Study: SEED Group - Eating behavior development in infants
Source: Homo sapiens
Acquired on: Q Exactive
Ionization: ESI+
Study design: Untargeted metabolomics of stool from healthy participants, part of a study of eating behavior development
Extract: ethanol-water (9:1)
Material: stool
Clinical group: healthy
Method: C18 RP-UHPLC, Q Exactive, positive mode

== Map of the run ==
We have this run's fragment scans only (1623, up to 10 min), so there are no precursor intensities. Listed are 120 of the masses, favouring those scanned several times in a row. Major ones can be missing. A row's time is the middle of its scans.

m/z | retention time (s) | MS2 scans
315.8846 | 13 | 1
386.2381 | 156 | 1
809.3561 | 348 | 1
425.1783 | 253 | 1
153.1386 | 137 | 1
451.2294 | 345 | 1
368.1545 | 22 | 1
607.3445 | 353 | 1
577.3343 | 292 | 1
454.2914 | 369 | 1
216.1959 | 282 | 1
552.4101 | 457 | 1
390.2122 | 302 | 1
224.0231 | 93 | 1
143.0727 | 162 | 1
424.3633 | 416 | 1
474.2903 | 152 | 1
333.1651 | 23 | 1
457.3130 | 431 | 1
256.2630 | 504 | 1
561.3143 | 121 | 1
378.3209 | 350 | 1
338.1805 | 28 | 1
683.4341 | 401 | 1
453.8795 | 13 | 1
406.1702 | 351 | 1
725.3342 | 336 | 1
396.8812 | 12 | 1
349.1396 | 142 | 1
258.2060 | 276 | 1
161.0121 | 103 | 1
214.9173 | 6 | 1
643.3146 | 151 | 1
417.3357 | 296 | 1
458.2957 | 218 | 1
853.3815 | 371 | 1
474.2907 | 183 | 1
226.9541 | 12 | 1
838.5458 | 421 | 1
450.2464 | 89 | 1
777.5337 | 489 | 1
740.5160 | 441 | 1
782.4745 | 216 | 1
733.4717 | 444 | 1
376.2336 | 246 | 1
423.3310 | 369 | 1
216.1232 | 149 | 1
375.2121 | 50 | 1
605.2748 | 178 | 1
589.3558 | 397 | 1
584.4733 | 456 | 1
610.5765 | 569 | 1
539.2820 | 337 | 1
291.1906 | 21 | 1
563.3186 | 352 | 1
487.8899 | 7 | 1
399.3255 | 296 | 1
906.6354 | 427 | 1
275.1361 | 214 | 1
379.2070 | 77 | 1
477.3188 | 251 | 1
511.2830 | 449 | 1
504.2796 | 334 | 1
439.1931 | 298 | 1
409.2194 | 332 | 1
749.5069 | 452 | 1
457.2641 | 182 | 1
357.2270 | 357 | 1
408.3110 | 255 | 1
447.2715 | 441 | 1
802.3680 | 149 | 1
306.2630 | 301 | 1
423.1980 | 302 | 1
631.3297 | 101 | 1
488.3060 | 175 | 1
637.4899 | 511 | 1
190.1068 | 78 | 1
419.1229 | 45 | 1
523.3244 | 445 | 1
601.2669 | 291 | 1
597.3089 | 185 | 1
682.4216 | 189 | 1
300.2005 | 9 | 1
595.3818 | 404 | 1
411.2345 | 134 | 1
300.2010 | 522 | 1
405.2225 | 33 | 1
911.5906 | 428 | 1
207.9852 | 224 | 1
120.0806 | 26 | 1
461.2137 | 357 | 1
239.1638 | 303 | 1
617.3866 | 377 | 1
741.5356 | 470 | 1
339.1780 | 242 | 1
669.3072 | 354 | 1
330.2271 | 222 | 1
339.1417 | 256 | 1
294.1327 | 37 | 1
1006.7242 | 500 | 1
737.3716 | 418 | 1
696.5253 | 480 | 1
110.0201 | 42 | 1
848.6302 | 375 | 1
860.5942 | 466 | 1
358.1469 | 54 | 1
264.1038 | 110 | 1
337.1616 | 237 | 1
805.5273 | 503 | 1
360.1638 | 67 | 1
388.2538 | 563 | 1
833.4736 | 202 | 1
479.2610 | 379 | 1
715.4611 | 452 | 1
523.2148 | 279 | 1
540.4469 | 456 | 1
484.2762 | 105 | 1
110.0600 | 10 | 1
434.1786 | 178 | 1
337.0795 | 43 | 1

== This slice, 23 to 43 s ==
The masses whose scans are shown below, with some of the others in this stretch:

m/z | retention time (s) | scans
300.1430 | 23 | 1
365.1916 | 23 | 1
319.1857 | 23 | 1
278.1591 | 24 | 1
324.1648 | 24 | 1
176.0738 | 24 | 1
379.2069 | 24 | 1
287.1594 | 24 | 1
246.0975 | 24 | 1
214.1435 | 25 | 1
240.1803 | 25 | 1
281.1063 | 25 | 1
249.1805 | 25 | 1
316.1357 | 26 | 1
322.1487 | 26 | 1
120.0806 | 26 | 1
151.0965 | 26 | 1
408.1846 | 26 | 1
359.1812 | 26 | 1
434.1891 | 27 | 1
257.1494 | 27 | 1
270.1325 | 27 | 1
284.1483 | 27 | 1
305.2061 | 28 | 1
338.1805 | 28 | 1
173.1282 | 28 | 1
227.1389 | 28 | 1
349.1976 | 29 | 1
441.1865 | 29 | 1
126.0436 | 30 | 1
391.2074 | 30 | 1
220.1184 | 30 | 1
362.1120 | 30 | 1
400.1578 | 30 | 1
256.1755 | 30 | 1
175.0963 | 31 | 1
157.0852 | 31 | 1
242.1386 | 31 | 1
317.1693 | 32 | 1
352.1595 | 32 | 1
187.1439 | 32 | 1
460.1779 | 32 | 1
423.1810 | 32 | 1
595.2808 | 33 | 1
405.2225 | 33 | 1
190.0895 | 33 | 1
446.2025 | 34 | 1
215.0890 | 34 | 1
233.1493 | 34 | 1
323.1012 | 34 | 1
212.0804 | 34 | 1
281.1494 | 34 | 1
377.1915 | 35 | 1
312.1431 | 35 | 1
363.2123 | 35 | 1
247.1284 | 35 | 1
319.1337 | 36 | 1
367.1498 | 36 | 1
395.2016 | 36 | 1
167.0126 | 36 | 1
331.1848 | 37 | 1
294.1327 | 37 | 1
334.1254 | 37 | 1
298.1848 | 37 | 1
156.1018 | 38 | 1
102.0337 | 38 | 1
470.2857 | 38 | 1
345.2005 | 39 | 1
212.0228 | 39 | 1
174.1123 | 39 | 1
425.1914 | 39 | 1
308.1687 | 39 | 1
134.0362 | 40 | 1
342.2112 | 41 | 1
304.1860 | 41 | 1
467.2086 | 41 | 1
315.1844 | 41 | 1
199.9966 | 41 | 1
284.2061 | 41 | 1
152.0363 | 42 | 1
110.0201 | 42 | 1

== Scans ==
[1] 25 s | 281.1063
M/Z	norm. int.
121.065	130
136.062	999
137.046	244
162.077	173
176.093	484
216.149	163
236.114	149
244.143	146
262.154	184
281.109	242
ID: By mass alone: 137.046 C5H5N4O+, 121.065 C8H9O+. Formula: undetermined. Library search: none.

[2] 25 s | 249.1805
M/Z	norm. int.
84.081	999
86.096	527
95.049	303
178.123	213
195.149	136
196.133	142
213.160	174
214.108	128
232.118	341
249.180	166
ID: C11H25N2O4+; most likely C11H24N2O4 as [M+H]+. No structure assigned.
Annotated peaks:
  84.081 = C5H10N+
  86.096 = C5H12N+
  95.049 = C6H7O+
  178.123 = C11H16NO+
  195.149 = C11H19N2O+ (3 H2O lost)
  196.133 = C11H18NO2+ (2 H2O + NH3 lost)
  213.160 = C11H21N2O2+ (2 H2O lost)
  249.180 = precursor

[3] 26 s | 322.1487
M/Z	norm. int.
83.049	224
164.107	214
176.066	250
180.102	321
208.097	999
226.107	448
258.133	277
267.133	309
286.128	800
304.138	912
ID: C13H24NO8+; most likely C13H23NO8 as [M+H]+. No structure assigned. Likely class: Carboxylic acids and derivatives.
Annotated peaks:
  83.049 = C5H7O+
  164.107 = C10H14NO+
  180.102 = C10H14NO2+
  208.097 = C11H14NO3+
  226.107 = C11H16NO4+
  258.133 = C12H20NO5+ (CH2O2 + H2O lost)
  286.128 = C13H20NO6+ (2 H2O lost)
  304.138 = C13H22NO7+ (H2O lost)

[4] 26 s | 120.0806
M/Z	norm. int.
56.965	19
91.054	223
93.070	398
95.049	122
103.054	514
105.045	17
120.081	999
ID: Ion formula C8H10N+; adduct and structure open.
Annotated peaks:
  91.054 = C7H7+ (CH3N lost)
  93.070 = C7H9+ (HCN lost)
  103.054 = C8H7+ (NH3 lost)
  120.081 = precursor

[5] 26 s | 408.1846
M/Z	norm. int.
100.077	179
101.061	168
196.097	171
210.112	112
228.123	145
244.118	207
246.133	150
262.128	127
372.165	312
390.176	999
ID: Neutral losses: C6H10O4 to 262.128, C6H10O5 to 246.133, C6H12O6 to 228.123. Ranked ion formulas (unconfirmed): C17H30NO10+ 0.73. Top candidate: [M+H]+ of C17H29NO10. Assuming C17H30NO10+: assigned ions: 390.176 C17H28NO9+, 372.165 C17H26NO8+, 262.128 C11H20NO6+, 246.133 C11H20NO5+, 244.118 C11H18NO5+, 228.123 C11H18NO4+, 210.112 C11H16NO3+, 196.097 C10H14NO3+. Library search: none.

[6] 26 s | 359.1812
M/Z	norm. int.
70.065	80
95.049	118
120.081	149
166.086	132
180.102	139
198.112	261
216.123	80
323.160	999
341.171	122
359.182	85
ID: C16H27N2O7+; most likely C16H26N2O7 as [M+H]+. No structure assigned.
Annotated peaks:
  70.065 = C4H8N+
  95.049 = C6H7O+
  120.081 = C8H10N+
  166.086 = C9H12NO2+
  180.102 = C10H14NO2+
  198.112 = C10H16NO3+
  216.123 = C10H18NO4+
  323.160 = C16H23N2O5+ (2 H2O lost)
  341.171 = C16H25N2O6+ (H2O lost)
  359.182 = precursor

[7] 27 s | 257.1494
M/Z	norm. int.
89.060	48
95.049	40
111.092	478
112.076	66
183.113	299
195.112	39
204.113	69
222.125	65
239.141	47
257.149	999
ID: Tentative composition C12H21N2O4+.
Annotated peaks:
  89.060 = C4H9O2+
  95.049 = C6H7O+
  111.092 = C6H11N2+
  112.076 = C6H10NO+
  183.113 = C9H15N2O2+ (C3H6O2 lost)
  195.112 = C10H15N2O2+ (C2H6O2 lost)
  257.149 = precursor

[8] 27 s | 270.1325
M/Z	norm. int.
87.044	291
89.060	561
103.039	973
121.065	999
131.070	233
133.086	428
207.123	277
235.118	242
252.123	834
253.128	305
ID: Tentative composition C13H20NO5+. This ion alone may not settle the call.
Annotated peaks:
  87.044 = C4H7O2+
  89.060 = C4H9O2+
  103.039 = C4H7O3+
  121.065 = C8H9O+
  131.070 = C6H11O3+
  252.123 = C13H18NO4+ (H2O lost)

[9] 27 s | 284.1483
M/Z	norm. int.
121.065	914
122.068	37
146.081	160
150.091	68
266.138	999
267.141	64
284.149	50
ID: Ion formula C14H22NO5+; adduct and structure open.
Annotated peaks:
  121.065 = C8H9O+
  146.081 = C6H12NO3+
  150.091 = C9H12NO+
  266.138 = C14H20NO4+ (H2O lost)
  284.149 = precursor

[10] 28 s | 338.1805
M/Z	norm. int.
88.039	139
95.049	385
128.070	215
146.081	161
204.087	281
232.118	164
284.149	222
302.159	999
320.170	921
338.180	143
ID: C14H28NO8+; most likely C14H27NO8 as [M+H]+. No structure assigned.
Annotated peaks:
  88.039 = C3H6NO2+
  95.049 = C6H7O+
  128.070 = C6H10NO2+
  146.081 = C6H12NO3+
  204.087 = C8H14NO5+
  232.118 = C10H18NO5+
  284.149 = C14H22NO5+ (3 H2O lost)
  302.159 = C14H24NO6+ (2 H2O lost)
  320.170 = C14H26NO7+ (H2O lost)
  338.180 = precursor

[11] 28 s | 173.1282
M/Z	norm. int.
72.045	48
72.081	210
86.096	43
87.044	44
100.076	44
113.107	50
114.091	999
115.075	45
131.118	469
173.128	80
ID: Neutral formula C8H16N2O2 ([M+H]+); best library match N-(4-acetamidobutyl)acetamide, SMILES CC(=O)NCCCCNC(C)=O. Belongs to Organic acids and derivatives > Carboxylic acids and derivatives.
Annotated peaks:
  72.045 = C3H6NO+
  72.081 = C4H10N+
  86.096 = C5H12N+ (C3H5NO2 lost)
  87.044 = C4H7O2+ (C4H10N2 lost)
  100.076 = C5H10NO+ (piece *CCCNC(C)=O)
  113.107 = C6H13N2+ (C2H4O2 lost)
  114.091 = C6H12NO+ (piece *CCCCNC(C)=O)
  115.075 = C6H11O2+ (C2H6N2 lost)
  131.118 = C6H15N2O+ (C2H2O lost)
  173.128 = precursor

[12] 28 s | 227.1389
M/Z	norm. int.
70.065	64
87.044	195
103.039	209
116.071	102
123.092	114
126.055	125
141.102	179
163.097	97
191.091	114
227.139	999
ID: Ion formula C11H19N2O3+; adduct and structure open.
Annotated peaks:
  70.065 = C4H8N+
  87.044 = C4H7O2+
  103.039 = C4H7O3+
  116.071 = C5H10NO2+
  123.092 = C7H11N2+
  126.055 = C6H8NO2+
  141.102 = C7H13N2O+ (C4H6O2 lost)
  227.139 = precursor

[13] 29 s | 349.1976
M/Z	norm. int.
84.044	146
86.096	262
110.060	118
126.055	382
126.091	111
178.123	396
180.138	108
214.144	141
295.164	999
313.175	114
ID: Tentative composition C15H29N2O7+. This ion alone may not settle the call.
Annotated peaks:
  84.044 = C4H6NO+
  86.096 = C5H12N+
  110.060 = C6H8NO+
  126.055 = C6H8NO2+
  126.091 = C7H12NO+
  178.123 = C11H16NO+
  180.138 = C11H18NO+
  214.144 = C11H20NO3+
  295.164 = C15H23N2O4+ (3 H2O lost)
  313.175 = C15H25N2O5+ (2 H2O lost)

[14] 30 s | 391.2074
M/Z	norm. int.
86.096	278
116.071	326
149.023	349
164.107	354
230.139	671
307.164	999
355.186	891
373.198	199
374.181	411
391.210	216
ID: Ion formula C17H31N2O8+; adduct and structure open.
Annotated peaks:
  86.096 = C5H12N+
  116.071 = C5H10NO2+
  149.023 = C8H5O3+
  164.107 = C10H14NO+
  230.139 = C11H20NO4+
  307.164 = C16H23N2O4+
  355.186 = C17H27N2O6+ (2 H2O lost)
  373.198 = C17H29N2O7+ (H2O lost)
  374.181 = C17H28NO8+ (NH3 lost)
  391.210 = precursor

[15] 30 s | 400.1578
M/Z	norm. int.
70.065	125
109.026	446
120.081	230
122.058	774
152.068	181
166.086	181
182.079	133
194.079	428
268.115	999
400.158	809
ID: Tentative composition C16H27NNaO9+. This ion alone may not settle the call.
Annotated peaks:
  70.065 = C4H8N+
  109.026 = C4H6NaO2+
  120.081 = C8H10N+
  122.058 = C5H9NNaO+
  152.068 = C6H11NNaO2+
  166.086 = C9H12NO2+
  182.079 = C7H13NNaO3+
  194.079 = C8H13NNaO3+
  268.115 = C11H19NNaO5+
  400.158 = precursor

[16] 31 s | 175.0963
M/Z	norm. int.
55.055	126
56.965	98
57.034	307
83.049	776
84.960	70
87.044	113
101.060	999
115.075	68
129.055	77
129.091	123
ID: C8H15O4+; most likely C8H14O4 as [M+H]+. No structure assigned.
Annotated peaks:
  55.055 = C4H7+
  57.034 = C3H5O+
  83.049 = C5H7O+ (C3H8O3 lost)
  87.044 = C4H7O2+ (C4H8O2 lost)
  101.060 = C5H9O2+ (C3H6O2 lost)
  115.075 = C6H11O2+ (C2H4O2 lost)
  129.055 = C6H9O3+ (C2H6O lost)
  129.091 = C7H13O2+ (CH2O2 lost)

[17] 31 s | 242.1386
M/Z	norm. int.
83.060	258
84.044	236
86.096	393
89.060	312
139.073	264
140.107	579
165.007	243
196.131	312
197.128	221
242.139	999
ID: Ion formula C12H20NO4+; adduct and structure open.

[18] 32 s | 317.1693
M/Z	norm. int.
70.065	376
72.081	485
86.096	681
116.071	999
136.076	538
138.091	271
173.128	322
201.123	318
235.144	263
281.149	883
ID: Neutral losses: 2 H2O to 281.149. Ranked ion formulas (unconfirmed): C14H25N2O6+ 0.55. Top candidate: [M+H]+ of C14H24N2O6. Assuming C14H25N2O6+: assigned product ions: 281.149 C14H21N2O4+, 235.144 C13H19N2O2+, 201.123 C9H17N2O3+, 173.128 C8H17N2O2+, 138.091 C8H12NO+, 136.076 C8H10NO+, 116.071 C5H10NO2+, 86.096 C5H12N+, 72.081 C4H10N+, 70.065 C4H8N+. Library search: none.

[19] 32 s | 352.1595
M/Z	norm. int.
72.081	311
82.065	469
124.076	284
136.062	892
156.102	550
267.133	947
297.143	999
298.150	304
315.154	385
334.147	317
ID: By mass alone: 156.102 C8H14NO2+, 136.062 C5H6N5+, 124.076 C7H10NO+, 82.065 C5H8N+, 72.081 C4H10N+. Formula: undetermined. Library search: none.

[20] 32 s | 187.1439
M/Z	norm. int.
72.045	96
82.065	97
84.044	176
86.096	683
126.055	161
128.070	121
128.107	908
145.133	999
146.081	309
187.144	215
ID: Ion formula C9H19N2O2+; adduct and structure open. Likely class: Carboxylic acids and derivatives. Possibly formed in the source.
Annotated peaks:
  72.045 = C3H6NO+
  82.065 = C5H8N+
  84.044 = C4H6NO+
  86.096 = C5H12N+
  128.070 = C6H10NO2+ (C3H9N lost)
  128.107 = C7H14NO+ (C2H5NO lost)
  145.133 = C7H17N2O+ (C2H2O lost)
  187.144 = precursor

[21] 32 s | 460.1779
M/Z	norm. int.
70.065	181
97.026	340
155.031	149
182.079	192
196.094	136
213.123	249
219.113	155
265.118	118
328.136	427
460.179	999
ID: C18H31NNaO11+; most likely C18H31NO11 as [M+Na]+. No structure assigned. This ion alone may not settle the call.
Annotated peaks:
  70.065 = C4H8N+
  97.026 = C3H6NaO2+
  155.031 = C5H8NaO4+
  182.079 = C7H13NNaO3+
  196.094 = C8H15NNaO3+
  328.136 = C13H23NNaO7+
  460.179 = precursor

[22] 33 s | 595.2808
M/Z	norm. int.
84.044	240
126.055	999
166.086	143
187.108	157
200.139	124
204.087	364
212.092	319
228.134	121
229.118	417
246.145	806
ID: C24H43N4O13+; most likely C24H42N4O13 as [M+H]+. No structure assigned.
Annotated peaks:
  84.044 = C4H6NO+
  126.055 = C6H8NO2+
  166.086 = C9H12NO2+
  187.108 = C8H15N2O3+
  200.139 = C9H18N3O2+
  204.087 = C8H14NO5+
  212.092 = C10H14NO4+
  228.134 = C10H18N3O3+
  229.118 = C10H17N2O4+
  246.145 = C10H20N3O4+

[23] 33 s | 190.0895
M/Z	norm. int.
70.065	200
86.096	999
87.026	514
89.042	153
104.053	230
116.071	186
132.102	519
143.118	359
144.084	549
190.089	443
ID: C8H16NO2S+; most likely C8H15NO2S as [M+H]+. No structure assigned. Likely class: Carboxylic acids and derivatives.
Annotated peaks:
  70.065 = C4H8N+
  86.096 = C5H12N+
  87.026 = C4H7S+
  89.042 = C4H9S+
  104.053 = C4H10NS+ (C4H6O2 lost)
  116.071 = C5H10NO2+ (C3H6S lost)
  132.102 = C6H14NO2+ (C2H2S lost)
  144.084 = C7H14NS+ (CH2O2 lost)
  190.089 = precursor

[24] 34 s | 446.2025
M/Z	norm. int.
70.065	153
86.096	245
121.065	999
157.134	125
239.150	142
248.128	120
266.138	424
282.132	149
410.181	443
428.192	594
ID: C20H32NO10+; most likely C20H31NO10 as [M+H]+. No structure assigned.
Annotated peaks:
  70.065 = C4H8N+
  86.096 = C5H12N+
  121.065 = C8H9O+
  239.150 = C10H23O6+
  248.128 = C14H18NO3+
  266.138 = C14H20NO4+
  282.132 = C14H20NO5+
  410.181 = C20H28NO8+ (2 H2O lost)
  428.192 = C20H30NO9+ (H2O lost)

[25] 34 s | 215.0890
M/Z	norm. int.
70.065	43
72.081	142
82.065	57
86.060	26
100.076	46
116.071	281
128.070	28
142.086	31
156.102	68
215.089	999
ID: By mass alone: 142.086 C7H12NO2+, 86.060 C4H8NO+, 82.065 C5H8N+, 72.081 C4H10N+, 70.065 C4H8N+. Formula: undetermined. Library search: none.

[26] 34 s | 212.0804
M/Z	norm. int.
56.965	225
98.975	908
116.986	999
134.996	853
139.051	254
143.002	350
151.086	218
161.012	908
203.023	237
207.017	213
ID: By mass alone: 151.086 C8H11N2O+. Formula: undetermined. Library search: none.

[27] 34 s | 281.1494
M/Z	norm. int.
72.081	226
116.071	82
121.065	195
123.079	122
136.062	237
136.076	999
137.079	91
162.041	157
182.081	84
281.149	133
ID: Ion formula C14H21N2O4+; adduct and structure open. Likely class: Carboxylic acids and derivatives.
Annotated peaks:
  72.081 = C4H10N+
  116.071 = C5H10NO2+
  121.065 = C8H9O+
  136.076 = C8H10NO+
  182.081 = C9H12NO3+ (C5H9NO lost)
  281.149 = precursor

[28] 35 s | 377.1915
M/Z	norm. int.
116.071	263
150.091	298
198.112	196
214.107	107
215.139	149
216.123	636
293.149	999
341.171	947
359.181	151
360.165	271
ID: C16H29N2O8+; most likely C16H28N2O8 as [M+H]+. No structure assigned. Likely class: Carboxylic acids and derivatives.
Annotated peaks:
  116.071 = C5H10NO2+
  150.091 = C9H12NO+
  198.112 = C10H16NO3+
  214.107 = C10H16NO4+
  215.139 = C10H19N2O3+
  216.123 = C10H18NO4+
  293.149 = C15H21N2O4+
  341.171 = C16H25N2O6+ (2 H2O lost)
  359.181 = C16H27N2O7+ (H2O lost)
  360.165 = C16H26NO8+ (NH3 lost)
Chance of each structure for C16H28N2O8 [M+H]+:
  CC(C)C(NCC(=O)C(O)C(O)C(O)CO)C(=O)N1CCCC1C(=O)O (in silico) (0.09)
  CC(C)C(NCC1(O)OC(CO)C(O)C1O)C(=O)N1CCCC1C(=O)O (in silico) (0.05)
  not listed (0.86)

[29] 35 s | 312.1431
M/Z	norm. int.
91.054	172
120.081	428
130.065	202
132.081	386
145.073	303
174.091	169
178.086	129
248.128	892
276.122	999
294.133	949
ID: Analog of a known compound (O=CC(NC(Cc1ccccc1)C(=O)O)C(O)C(O)C(O)CO); mass difference -15.9949, -O. 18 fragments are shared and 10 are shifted. Formula C15H21NO6, [M+H]+. The link is tentative.
Annotated peaks:
  91.054 = C7H7+
  120.081 = C8H10N+
  130.065 = C9H8N+
  132.081 = C9H10N+
  174.091 = C11H12NO+
  178.086 = C10H12NO2+
  248.128 = C14H18NO3+ (CH2O2 + H2O lost)
  276.122 = C15H18NO4+ (2 H2O lost)
  294.133 = C15H20NO5+ (H2O lost)

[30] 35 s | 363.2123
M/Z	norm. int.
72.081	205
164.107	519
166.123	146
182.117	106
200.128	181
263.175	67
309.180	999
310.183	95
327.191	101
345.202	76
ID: C16H31N2O7+; most likely C16H30N2O7 as [M+H]+. No structure assigned.
Annotated peaks:
  72.081 = C4H10N+
  164.107 = C10H14NO+
  166.123 = C10H16NO+
  182.117 = C10H16NO2+
  200.128 = C10H18NO3+
  263.175 = C15H23N2O2+
  309.180 = C16H25N2O4+ (3 H2O lost)
  327.191 = C16H27N2O5+ (2 H2O lost)
  345.202 = C16H29N2O6+ (H2O lost)
Chance of each structure for C16H30N2O7 [M+H]+:
  CC(C)C(NC(=O)C(NCC1(O)OCCC(O)C1O)C(C)C)C(=O)O (in silico) (0.11)
  CC(C)C(NC(=O)C(NCC(=O)C(O)C(O)C(C)O)C(C)C)C(=O)O (in silico) (0.03)
  not listed (0.86)

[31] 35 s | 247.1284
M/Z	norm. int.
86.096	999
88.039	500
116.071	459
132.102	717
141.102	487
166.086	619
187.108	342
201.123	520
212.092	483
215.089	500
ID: C10H19N2O5+; most likely C10H18N2O5 as [M+H]+. No structure assigned. Likely class: Carboxylic acids and derivatives.
Annotated peaks:
  86.096 = C5H12N+
  88.039 = C3H6NO2+
  116.071 = C5H10NO2+
  132.102 = C6H14NO2+
  141.102 = C7H13N2O+
  166.086 = C9H12NO2+
  187.108 = C8H15N2O3+ (C2H4O2 lost)
  201.123 = C9H17N2O3+ (CH2O2 lost)
  212.092 = C10H14NO4+ (H2O + NH3 lost)
Chance of each structure for C10H18N2O5 [M+H]+:
  Asp-Ile, CCC(C)C(NC(=O)C(N)CC(=O)O)C(=O)O (0.16)
  aspartylleucine, CC(C)CC(NC(=O)C(N)CC(=O)O)C(=O)O (0.10)
  not listed (0.74)

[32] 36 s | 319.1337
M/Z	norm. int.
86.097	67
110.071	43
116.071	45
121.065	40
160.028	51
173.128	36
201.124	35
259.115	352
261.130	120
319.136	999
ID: By mass alone: 173.128 C8H17N2O2+, 121.065 C8H9O+, 116.071 C5H10NO2+, 110.071 C5H8N3+, 86.097 C5H12N+. Formula: undetermined. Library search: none.

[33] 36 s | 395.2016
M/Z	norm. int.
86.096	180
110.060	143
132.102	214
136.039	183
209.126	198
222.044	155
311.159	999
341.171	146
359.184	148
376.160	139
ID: C16H31N2O9+; most likely C16H30N2O9 as [M+H]+. No structure assigned. Likely class: Carboxylic acids and derivatives.
Annotated peaks:
  86.096 = C5H12N+
  110.060 = C6H8NO+
  132.102 = C6H14NO2+
  136.039 = C7H6NO2+
  311.159 = C15H23N2O5+
  341.171 = C16H25N2O6+ (3 H2O lost)

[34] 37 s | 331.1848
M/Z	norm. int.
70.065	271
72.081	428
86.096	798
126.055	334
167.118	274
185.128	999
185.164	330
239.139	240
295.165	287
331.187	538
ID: Tentative composition C15H27N2O6+. This scan alone may not settle the call.
Annotated peaks:
  70.065 = C4H8N+
  72.081 = C4H10N+
  86.096 = C5H12N+
  126.055 = C6H8NO2+
  167.118 = C9H15N2O+
  185.128 = C9H17N2O2+
  185.164 = C10H21N2O+
  239.139 = C12H19N2O3+ (C3H8O3 lost)
  295.165 = C15H23N2O4+ (2 H2O lost)
  331.187 = precursor
Chance of each structure for C15H26N2O6 [M+H]+:
  CC(C)CC(NC(=O)C1OC1C(=O)O)C(=O)NCCCCCO (0.08)
  CC12CN3CC(C)(CN(C1)C3C(O)C(O)C(O)C(O)CO)C2=O (0.06)
  not listed (0.86)

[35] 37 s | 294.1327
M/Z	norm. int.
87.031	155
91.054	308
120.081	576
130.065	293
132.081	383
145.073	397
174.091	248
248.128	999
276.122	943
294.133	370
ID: Elutes with scan 29, and together they fit one molecule, C15H21NO6, as [M+H]+ there and [M+H-H2O]+ here. So this ion is probably C15H20NO5+.
Annotated peaks:
  91.054 = C7H7+
  120.081 = C8H10N+
  130.065 = C9H8N+
  132.081 = C9H10N+
  174.091 = C11H12NO+
  248.128 = C14H18NO3+ (CH2O2 lost)
  276.122 = C15H18NO4+ (H2O lost)
  294.133 = precursor

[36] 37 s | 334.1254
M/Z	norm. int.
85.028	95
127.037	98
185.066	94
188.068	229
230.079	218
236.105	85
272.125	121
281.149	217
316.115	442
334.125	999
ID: Appears at about the same time as scan 29, and the two masses fit one molecule, C15H21NO6, as [M+H]+ there and [M+Na]+ here. That would make the ion C15H21NNaO6+.
Annotated peaks:
  85.028 = C4H5O2+
  127.037 = C4H8NaO3+
  188.068 = C9H11NNaO2+
  230.079 = C11H13NNaO3+
  272.125 = C14H19NNaO3+ (CH2O3 lost)
  316.115 = C15H19NNaO5+ (H2O lost)
  334.125 = precursor

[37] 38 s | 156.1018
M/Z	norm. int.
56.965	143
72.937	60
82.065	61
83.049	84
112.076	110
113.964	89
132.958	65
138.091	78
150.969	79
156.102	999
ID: Ion formula C8H14NO2+; adduct and structure open.

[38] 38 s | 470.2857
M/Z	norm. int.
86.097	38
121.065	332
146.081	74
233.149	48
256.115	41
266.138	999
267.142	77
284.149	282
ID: By mass alone: 146.081 C6H12NO3+, 121.065 C8H9O+. Ranked ion formulas (unconfirmed): C23H40N3O7+ 0.39. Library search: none.

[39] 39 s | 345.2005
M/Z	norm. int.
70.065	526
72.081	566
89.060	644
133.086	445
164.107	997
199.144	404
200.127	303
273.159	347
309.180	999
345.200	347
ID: Elutes with scan 30, and together they fit one molecule, C16H30N2O7, as [M+H]+ there and [M+H-H2O]+ here. Going by this scan only: Neutral losses: 2 H2O to 309.180, C6H10O4 to 199.144. By mass alone: 164.107 C10H14NO+, 89.060 C4H9O2+, 72.081 C4H10N+, 70.065 C4H8N+. Ranked ion formulas (unconfirmed): C16H29N2O6+ 0.10. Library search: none.

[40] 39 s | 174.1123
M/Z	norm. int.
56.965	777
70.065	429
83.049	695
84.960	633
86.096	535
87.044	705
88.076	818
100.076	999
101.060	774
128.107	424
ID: C8H16NO3+; most likely C8H15NO3 as [M+H]+. No structure assigned.
Annotated peaks:
  70.065 = C4H8N+
  83.049 = C5H7O+ (C3H9NO2 lost)
  86.096 = C5H12N+ (C3H4O3 lost)
  87.044 = C4H7O2+ (C4H9NO lost)
  88.076 = C4H10NO+ (C4H6O2 lost)
  100.076 = C5H10NO+ (C3H6O2 lost)
  101.060 = C5H9O2+ (C3H7NO lost)
  128.107 = C7H14NO+ (CH2O2 lost)

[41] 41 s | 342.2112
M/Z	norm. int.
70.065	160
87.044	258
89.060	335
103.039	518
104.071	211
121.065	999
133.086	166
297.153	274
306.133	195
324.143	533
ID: Tentative composition C14H32NO8+. This scan alone may not settle the call.
Annotated peaks:
  87.044 = C4H7O2+
  89.060 = C4H9O2+
  103.039 = C4H7O3+
  121.065 = C8H9O+
  297.153 = C12H25O8+ (C2H7N lost)

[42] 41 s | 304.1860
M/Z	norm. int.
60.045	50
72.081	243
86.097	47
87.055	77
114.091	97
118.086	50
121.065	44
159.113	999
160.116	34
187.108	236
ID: [M+H]+ of C13H25N3O5; a weak lead is Ser-Val-Val, CC(C)C(NC(=O)C(NC(=O)C(N)CO)C(C)C)C(=O)O or something close to it.
Annotated peaks:
  60.045 = C2H6NO+
  72.081 = C4H10N+
  86.097 = C5H12N+
  87.055 = C3H7N2O+
  114.091 = C6H12NO+
  118.086 = C5H12NO2+
  121.065 = C8H9O+
  159.113 = C7H15N2O2+
  187.108 = C8H15N2O3+

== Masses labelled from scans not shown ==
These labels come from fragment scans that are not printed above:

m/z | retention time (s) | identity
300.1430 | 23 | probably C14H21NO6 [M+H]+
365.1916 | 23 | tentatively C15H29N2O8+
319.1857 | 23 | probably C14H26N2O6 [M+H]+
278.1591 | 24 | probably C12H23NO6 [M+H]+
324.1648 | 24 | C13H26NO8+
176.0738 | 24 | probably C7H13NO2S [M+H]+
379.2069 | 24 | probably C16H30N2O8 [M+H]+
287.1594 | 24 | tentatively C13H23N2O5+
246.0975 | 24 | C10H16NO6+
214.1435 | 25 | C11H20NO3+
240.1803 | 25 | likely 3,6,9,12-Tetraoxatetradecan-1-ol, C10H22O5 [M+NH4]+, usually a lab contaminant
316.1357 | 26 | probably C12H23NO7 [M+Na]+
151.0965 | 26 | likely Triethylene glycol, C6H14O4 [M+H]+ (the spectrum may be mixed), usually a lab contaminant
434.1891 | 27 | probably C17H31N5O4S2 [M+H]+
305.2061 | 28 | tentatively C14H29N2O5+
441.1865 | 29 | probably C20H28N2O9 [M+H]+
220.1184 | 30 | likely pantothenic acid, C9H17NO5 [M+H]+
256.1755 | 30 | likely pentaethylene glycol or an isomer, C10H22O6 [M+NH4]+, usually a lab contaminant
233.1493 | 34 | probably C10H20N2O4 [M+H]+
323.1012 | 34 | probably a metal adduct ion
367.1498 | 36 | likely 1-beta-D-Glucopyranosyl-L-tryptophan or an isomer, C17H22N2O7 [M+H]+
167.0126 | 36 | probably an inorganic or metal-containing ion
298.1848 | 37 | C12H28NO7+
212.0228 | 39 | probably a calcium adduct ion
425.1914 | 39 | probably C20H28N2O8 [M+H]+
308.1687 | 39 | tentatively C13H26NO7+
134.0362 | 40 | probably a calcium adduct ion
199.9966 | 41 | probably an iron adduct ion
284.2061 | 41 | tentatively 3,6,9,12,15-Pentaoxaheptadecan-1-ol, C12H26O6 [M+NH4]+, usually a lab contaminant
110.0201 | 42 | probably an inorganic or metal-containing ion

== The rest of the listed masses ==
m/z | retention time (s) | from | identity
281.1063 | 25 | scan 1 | unlabelled
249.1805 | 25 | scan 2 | probably C11H24N2O4 [M+H]+
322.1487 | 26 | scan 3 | probably C13H23NO8 [M+H]+
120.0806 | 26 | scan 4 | C8H10N+
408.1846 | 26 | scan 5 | unlabelled
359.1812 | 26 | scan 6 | probably C16H26N2O7 [M+H]+
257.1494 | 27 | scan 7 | tentatively C12H21N2O4+
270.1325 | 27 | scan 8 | tentatively C13H20NO5+
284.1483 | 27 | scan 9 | C14H22NO5+
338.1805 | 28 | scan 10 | probably C14H27NO8 [M+H]+
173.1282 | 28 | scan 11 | putatively N-(4-acetamidobutyl)acetamide, C8H16N2O2 [M+H]+
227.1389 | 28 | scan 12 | C11H19N2O3+
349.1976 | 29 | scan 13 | tentatively C15H29N2O7+
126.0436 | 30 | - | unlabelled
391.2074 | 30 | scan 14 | C17H31N2O8+
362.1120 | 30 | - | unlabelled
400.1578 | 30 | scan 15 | tentatively C16H27NNaO9+
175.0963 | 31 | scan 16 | probably C8H14O4 [M+H]+
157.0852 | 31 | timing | probably [M+H-H2O]+ of the molecule that gives 175.0963 (C8H14O4)
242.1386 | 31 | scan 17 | probably C12H20NO4+
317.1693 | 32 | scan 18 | unlabelled
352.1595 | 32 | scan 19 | unlabelled
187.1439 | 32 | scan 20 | C9H19N2O2+
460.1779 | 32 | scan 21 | probably C18H31NO11 [M+Na]+
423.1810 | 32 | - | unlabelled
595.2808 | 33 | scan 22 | probably C24H42N4O13 [M+H]+
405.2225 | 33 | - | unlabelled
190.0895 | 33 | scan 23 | probably C8H15NO2S [M+H]+
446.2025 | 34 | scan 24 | probably C20H31NO10 [M+H]+
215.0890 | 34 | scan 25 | unlabelled
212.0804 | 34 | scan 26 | unlabelled
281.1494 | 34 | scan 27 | C14H21N2O4+
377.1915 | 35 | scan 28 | probably C16H28N2O8 [M+H]+
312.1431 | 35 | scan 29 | probably C15H21NO6 [M+H]+
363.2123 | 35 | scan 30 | probably C16H30N2O7 [M+H]+
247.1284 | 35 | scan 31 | probably C10H18N2O5 [M+H]+
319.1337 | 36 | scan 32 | unlabelled
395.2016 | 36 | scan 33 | probably C16H30N2O9 [M+H]+
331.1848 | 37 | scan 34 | tentatively C15H27N2O6+
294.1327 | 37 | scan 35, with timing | probably [M+H-H2O]+ of the molecule that gives 312.1431 (C15H21NO6)
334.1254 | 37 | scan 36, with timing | probably [M+Na]+ of the molecule that gives 312.1431 (C15H21NO6)
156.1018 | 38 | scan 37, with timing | probably [M+H-H2O]+ of the molecule that gives 174.1123 (C8H15NO3)
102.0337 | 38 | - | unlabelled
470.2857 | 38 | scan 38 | unlabelled
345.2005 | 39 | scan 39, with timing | probably [M+H-H2O]+ of the molecule that gives 363.2123 (C16H30N2O7)
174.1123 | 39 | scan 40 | probably C8H15NO3 [M+H]+
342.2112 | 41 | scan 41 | tentatively C14H32NO8+
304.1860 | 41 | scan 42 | tentatively Ser-Val-Val or an isomer, C13H25N3O5 [M+H]+
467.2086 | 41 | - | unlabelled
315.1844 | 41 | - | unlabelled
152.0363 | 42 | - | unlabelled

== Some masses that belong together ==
- At 31 s, 2 masses probably come from one molecule, C8H14O4: 175.0963 [M+H]+ and 157.0852 [M+H-H2O]+.
- At 35 s, 3 masses probably come from one molecule, C15H21NO6: 312.1431 [M+H]+, 334.1254 [M+Na]+ and 294.1327 [M+H-H2O]+.
- At 35 s, 2 masses probably come from one molecule, C16H30N2O7: 363.2123 [M+H]+ and 345.2005 [M+H-H2O]+.
- At 39 s, 2 masses probably come from one molecule, C8H15NO3: 174.1123 [M+H]+ and 156.1018 [M+H-H2O]+.